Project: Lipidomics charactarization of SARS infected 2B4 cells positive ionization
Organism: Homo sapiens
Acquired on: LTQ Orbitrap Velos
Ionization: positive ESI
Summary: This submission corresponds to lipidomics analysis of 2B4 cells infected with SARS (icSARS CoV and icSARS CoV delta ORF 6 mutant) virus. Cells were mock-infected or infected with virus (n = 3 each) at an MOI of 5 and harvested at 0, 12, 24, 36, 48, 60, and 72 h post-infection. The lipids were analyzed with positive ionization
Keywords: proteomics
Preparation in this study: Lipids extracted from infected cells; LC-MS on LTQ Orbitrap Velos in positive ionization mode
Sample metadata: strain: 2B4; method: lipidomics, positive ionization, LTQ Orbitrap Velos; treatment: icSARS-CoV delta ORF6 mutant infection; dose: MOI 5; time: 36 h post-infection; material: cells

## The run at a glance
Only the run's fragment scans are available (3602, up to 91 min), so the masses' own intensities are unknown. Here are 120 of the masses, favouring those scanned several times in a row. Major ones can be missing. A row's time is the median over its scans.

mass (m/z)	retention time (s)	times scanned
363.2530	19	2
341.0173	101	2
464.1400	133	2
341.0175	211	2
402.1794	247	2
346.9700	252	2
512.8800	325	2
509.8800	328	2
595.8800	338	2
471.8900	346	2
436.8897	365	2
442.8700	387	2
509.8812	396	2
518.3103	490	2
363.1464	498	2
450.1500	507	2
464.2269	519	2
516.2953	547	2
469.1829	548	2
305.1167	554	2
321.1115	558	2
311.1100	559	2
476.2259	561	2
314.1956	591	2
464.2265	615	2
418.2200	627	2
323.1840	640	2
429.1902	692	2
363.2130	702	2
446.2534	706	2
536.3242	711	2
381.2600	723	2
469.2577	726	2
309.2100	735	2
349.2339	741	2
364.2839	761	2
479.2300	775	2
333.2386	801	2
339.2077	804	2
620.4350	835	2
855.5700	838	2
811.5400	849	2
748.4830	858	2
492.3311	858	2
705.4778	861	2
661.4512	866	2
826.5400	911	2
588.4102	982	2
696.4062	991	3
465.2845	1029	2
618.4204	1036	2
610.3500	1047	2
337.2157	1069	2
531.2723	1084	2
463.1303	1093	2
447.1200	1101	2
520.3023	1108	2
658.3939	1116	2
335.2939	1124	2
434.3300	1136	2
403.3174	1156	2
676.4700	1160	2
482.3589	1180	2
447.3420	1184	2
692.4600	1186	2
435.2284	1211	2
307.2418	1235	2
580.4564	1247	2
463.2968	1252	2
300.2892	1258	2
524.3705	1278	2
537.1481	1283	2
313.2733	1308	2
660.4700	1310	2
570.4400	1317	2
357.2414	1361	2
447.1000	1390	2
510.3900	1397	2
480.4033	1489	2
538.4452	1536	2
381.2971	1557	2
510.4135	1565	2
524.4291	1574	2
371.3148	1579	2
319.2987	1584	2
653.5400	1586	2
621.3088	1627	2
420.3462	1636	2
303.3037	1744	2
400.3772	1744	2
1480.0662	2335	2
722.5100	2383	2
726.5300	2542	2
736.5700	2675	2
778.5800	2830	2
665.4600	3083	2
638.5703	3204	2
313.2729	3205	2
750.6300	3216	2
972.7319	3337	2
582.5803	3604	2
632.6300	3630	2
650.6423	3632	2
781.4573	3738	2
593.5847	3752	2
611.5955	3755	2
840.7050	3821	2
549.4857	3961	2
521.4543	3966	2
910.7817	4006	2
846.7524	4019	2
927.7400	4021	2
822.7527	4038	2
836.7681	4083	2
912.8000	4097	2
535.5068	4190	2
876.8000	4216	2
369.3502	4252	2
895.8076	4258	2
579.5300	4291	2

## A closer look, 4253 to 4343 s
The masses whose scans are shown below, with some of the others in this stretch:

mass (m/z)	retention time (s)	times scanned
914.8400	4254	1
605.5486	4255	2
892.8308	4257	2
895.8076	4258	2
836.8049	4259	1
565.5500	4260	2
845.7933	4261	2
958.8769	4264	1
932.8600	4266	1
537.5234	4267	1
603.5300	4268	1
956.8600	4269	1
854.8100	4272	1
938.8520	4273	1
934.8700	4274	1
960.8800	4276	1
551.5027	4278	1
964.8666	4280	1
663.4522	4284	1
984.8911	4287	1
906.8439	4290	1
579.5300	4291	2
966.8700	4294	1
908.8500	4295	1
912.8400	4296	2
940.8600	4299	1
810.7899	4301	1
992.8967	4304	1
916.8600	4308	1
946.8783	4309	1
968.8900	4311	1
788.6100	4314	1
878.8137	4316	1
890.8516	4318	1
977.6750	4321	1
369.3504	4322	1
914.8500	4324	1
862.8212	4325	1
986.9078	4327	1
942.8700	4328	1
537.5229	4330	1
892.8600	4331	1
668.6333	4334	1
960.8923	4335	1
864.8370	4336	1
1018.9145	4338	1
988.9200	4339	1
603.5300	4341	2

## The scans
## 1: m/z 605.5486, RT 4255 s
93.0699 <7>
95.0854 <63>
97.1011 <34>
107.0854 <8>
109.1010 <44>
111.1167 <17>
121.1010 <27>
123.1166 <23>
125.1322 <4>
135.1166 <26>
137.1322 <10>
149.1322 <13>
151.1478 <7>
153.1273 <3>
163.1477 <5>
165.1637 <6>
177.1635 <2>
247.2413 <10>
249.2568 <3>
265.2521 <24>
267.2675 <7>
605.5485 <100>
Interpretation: The ion is C39H73O4+. Class: Glycerolipids.
Annotated peaks: 605.5485 C39H73O4+ (precursor); 267.2675 C18H35O+; 265.2521 C18H33O+; 249.2568 C18H33+; 247.2413 C18H31+; 165.1637 C12H21+; 163.1477 C12H19+; 153.1273 C10H17O+; 151.1478 C11H19+; 149.1322 C11H17+; 137.1322 C10H17+; 135.1166 C10H15+; 125.1322 C9H17+; 123.1166 C9H15+; 121.1010 C9H13+; 111.1167 C8H15+; 109.1010 C8H13+; 107.0854 C8H11+; 97.1011 C7H13+; 95.0854 C7H11+; 93.0699 C7H9+

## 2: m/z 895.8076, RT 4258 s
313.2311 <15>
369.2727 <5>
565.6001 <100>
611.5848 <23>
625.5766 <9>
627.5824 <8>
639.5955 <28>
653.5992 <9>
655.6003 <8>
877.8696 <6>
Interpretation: The ion is C59H107O5+. A better scan would help confirm this. Some main peaks are unassigned, so the spectrum may be mixed.

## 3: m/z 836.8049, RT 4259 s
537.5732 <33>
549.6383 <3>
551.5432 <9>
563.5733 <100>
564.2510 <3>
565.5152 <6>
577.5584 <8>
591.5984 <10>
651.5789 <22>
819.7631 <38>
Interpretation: Ion formula probably C53H106NO5+.
Annotated peaks: 565.5152 C36H69O4+; 563.5733 C38H75O2+

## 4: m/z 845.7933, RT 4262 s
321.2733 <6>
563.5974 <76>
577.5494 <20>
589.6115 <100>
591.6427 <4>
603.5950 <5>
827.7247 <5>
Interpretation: Ion formula probably C55H105O5+. A better scan would help confirm this.

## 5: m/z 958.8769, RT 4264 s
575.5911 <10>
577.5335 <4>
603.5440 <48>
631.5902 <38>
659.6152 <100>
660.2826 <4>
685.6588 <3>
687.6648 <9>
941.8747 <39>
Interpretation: Ion formula probably C61H116NO6+. A better scan would help confirm this.
Annotated peaks: 941.8747 C61H115NO5+•; 687.6648 C46H87O3+; 659.6152 C40H83O6+; 631.5902 C41H77NO3+•

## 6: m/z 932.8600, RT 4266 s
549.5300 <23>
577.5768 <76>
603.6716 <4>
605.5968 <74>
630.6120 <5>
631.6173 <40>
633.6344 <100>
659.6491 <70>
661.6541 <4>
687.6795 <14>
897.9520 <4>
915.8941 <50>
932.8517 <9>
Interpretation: The ion is C59H114NO6+. A better scan would help confirm this.

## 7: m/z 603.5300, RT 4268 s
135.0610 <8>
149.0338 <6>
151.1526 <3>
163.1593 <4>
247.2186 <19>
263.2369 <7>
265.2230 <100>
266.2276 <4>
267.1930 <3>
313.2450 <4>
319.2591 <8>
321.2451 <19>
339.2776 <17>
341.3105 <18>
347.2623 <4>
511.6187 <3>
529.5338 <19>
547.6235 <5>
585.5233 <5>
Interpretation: Ion formula probably C39H71O4+. A better scan would help confirm this. Some main peaks are unassigned, so the spectrum may be mixed.

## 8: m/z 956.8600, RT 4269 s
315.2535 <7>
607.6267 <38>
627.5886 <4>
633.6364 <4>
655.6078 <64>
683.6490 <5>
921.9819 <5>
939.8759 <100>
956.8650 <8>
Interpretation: Ion formula probably C61H114NO6+.
Annotated peaks: 956.8650 C61H114NO6+ (precursor); 627.5886 C39H79O5+; 315.2535 C18H35O4+

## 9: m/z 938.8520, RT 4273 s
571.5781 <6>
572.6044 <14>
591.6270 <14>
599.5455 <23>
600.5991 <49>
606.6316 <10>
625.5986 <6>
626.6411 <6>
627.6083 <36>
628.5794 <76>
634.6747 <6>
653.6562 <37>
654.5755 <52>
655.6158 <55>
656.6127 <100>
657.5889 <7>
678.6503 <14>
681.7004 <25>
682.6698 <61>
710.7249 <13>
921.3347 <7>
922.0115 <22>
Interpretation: Ion formula probably C61H112NO5+. This ion alone may not settle the call.
Annotated peaks: 682.6698 C43H88NO4+; 656.6127 C44H80O3+•; 653.6562 C46H85O+; 628.5794 C42H76O3+•; 627.6083 C43H79O2+; 626.6411 C40H84NO3+; 571.5781 C40H75O+

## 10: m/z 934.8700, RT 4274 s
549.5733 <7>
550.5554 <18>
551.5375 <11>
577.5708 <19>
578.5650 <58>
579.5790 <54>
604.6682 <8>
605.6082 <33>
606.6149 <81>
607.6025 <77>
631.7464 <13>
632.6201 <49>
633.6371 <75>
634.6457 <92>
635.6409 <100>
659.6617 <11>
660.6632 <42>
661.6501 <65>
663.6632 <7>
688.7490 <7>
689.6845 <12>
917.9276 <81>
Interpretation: Ion formula probably C59H114NO6+. The selected precursor is its M+2 isotope peak.

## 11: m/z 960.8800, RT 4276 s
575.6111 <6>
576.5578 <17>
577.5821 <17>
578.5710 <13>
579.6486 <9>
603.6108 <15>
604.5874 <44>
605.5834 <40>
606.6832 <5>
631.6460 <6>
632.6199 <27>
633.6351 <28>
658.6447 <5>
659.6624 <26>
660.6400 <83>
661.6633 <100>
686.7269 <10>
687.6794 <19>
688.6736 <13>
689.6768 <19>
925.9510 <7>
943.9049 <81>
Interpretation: Ion formula probably C61H116NO6+. The selected precursor is its M+2 isotope peak.

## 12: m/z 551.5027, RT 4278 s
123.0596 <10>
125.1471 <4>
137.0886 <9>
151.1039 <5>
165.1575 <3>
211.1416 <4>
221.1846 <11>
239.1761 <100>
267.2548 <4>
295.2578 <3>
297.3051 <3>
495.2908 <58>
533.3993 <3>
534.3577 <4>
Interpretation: The ion is C35H67O4+. A better scan would help confirm this.

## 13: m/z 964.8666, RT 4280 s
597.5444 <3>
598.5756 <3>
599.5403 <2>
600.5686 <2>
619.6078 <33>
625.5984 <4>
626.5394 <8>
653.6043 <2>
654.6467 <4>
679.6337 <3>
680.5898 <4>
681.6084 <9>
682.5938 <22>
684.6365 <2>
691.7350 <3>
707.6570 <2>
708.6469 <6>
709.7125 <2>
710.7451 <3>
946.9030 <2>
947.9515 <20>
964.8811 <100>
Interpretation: Ion formula probably C63H114NO5+. This ion alone may not settle the call.

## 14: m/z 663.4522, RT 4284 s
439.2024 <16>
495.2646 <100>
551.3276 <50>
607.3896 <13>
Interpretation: [M+H]+ of C42H63O4P; probably Tris(2,4-di-tert-butylphenyl)phosphate, CC(C)(C)c1ccc(OP(=O)(Oc2ccc(C(C)(C)C)cc2C(C)(C)C)Oc2ccc(C(C)(C)C)cc2C(C)(C)C)c(C(C)(C)C)c1 or a near isomer. Class: Organic phosphoric acids and derivatives.
Annotated peaks: 607.3896 C38H56O4P+ (C4H8 lost); 551.3276 C34H48O4P+; 495.2646 C30H40O4P+; 439.2024 C26H32O4P+
Structure candidates for C42H63O4P [M+H]+, most likely first: Tris(2,4-di-tert-butylphenyl)phosphate, CC(C)(C)c1ccc(OP(=O)(Oc2ccc(C(C)(C)C)cc2C(C)(C)C)Oc2ccc(C(C)(C)C)cc2C(C)(C)C)c(C(C)(C)C)c1 0.43; tris(3,5-ditert-butylphenyl) phosphate, CC(C)(C)c1cc(OP(=O)(Oc2cc(C(C)(C)C)cc(C(C)(C)C)c2)Oc2cc(C(C)(C)C)cc(C(C)(C)C)c2)cc(C(C)(C)C)c1 0.04; something else 0.53

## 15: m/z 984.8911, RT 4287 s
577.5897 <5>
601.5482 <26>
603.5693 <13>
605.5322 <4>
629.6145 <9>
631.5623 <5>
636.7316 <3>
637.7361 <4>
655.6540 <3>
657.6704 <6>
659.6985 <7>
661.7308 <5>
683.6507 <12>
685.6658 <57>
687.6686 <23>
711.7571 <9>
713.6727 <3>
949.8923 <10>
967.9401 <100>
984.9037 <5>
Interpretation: Ion formula probably C63H118NO6+.

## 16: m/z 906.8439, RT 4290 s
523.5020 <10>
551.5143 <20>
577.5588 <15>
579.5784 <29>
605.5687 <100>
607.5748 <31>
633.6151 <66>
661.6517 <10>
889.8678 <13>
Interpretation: Ion formula probably C57H112NO6+.

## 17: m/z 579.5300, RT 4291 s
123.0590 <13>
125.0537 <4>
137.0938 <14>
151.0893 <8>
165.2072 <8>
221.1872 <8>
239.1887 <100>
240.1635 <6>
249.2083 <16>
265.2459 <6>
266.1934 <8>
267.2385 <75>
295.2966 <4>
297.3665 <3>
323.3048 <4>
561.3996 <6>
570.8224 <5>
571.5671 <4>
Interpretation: The ion is C37H71O4+. A better scan would help confirm this.

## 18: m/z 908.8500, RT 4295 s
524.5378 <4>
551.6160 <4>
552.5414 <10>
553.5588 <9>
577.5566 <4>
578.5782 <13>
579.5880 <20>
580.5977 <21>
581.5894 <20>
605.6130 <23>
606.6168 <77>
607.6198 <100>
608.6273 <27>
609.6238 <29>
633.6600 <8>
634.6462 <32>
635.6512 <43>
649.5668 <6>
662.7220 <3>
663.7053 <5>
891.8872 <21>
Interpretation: Ion formula probably C57H112NO6+. The selected precursor is its M+2 isotope peak.

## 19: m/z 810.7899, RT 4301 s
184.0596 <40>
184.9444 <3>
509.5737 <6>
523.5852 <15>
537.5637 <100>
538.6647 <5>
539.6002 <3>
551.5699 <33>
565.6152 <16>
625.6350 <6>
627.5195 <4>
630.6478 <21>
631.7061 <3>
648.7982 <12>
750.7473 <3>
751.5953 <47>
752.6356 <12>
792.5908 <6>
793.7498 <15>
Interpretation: Ion formula probably C51H104NO5+.

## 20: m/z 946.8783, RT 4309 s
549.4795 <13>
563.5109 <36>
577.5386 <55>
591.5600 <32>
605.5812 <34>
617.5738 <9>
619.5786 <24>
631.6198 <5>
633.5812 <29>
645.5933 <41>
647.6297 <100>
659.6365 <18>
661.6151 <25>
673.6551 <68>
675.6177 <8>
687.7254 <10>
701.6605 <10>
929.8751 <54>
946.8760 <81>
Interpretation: The ion is C60H116NO6+.

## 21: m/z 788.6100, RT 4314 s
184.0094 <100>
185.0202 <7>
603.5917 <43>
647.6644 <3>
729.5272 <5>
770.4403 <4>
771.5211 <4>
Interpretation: Ion formula probably C44H87NO8P+. A better scan would help confirm this.

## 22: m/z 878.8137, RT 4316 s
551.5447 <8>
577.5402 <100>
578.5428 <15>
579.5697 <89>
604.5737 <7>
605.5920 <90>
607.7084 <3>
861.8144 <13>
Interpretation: Ion formula probably C55H108NO6+. A better scan would help confirm this.
Annotated peaks: 579.5697 C38H75O3+

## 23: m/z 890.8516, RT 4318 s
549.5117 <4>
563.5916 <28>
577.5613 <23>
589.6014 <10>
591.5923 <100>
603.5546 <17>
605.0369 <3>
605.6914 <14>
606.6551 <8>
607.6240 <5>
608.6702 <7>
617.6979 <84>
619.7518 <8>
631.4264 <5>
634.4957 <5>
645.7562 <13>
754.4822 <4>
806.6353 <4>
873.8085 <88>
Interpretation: Ion formula probably C57H112NO5+.
Annotated peaks: 617.6979 C44H89+; 608.6702 C41H86NO+; 606.6551 C41H84NO+; 603.5546 C39H73NO3+•

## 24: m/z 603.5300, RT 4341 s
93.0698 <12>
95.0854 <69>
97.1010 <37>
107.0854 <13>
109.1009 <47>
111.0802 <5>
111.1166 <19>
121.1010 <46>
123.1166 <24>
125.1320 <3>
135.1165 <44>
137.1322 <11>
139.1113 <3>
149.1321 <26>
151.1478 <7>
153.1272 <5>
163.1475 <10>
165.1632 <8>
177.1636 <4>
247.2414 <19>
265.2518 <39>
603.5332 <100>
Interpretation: Likely formula C39H72O5 ([M+H-H2O]+, ion C39H71O4+). Class: Glycerolipids.
Annotated peaks: 603.5332 C39H71O4+ (precursor); 265.2518 C18H33O+; 247.2414 C18H31+; 177.1636 C13H21+; 165.1632 C12H21+; 163.1475 C12H19+; 153.1272 C10H17O+; 151.1478 C11H19+; 149.1321 C11H17+; 139.1113 C9H15O+; 137.1322 C10H17+; 135.1165 C10H15+; 125.1320 C9H17+; 123.1166 C9H15+; 121.1010 C9H13+; 111.1166 C8H15+; 111.0802 C7H11O+; 109.1009 C8H13+; 107.0854 C8H11+; 97.1010 C7H13+; 95.0854 C7H11+; 93.0698 C7H9+

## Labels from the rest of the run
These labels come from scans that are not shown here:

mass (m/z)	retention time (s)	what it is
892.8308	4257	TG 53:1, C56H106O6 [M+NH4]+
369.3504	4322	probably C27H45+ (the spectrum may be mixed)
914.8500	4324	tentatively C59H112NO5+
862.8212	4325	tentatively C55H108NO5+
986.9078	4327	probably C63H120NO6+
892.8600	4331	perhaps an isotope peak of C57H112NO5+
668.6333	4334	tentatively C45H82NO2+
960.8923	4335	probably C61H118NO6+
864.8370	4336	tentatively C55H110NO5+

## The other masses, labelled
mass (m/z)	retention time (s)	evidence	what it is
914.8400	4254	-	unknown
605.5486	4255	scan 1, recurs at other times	C39H73O4+ (perhaps background, or a peak's tail)
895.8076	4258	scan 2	probably C59H107O5+ (the spectrum may be mixed)
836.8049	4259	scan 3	tentatively C53H106NO5+
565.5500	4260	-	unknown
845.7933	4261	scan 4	tentatively C55H105O5+
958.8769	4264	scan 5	tentatively C61H116NO6+
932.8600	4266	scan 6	probably C59H114NO6+
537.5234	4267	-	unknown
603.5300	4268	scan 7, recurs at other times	tentatively C39H71O4+ (the spectrum may be mixed) (perhaps background, or a peak's tail)
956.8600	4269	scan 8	tentatively C61H114NO6+
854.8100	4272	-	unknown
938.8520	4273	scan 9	tentatively C61H112NO5+
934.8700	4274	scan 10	perhaps an isotope peak of C59H114NO6+
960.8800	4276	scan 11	perhaps an isotope peak of C61H116NO6+
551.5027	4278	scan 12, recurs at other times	probably C35H67O4+ (perhaps background, or a peak's tail)
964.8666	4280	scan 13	tentatively C63H114NO5+
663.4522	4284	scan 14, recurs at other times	likely Tris(2,4-di-tert-butylphenyl)phosphate or an isomer, C42H63O4P [M+H]+, usually a lab contaminant (perhaps background, or a peak's tail)
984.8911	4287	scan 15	tentatively C63H118NO6+
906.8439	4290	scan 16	tentatively C57H112NO6+
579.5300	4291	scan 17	probably C37H71O4+
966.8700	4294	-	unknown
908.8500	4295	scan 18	perhaps an isotope peak of C57H112NO6+
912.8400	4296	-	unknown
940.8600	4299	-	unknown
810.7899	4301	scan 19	tentatively C51H104NO5+
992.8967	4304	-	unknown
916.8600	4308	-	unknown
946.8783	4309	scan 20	probably C60H116NO6+
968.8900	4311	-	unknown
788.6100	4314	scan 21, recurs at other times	tentatively C44H87NO8P+ (perhaps background, or a peak's tail)
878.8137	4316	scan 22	tentatively C55H108NO6+
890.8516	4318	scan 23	tentatively C57H112NO5+
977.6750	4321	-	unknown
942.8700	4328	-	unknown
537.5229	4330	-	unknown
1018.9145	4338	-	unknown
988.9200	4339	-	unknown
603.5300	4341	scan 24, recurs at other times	probably C39H72O5 [M+H-H2O]+ (perhaps background, or a peak's tail)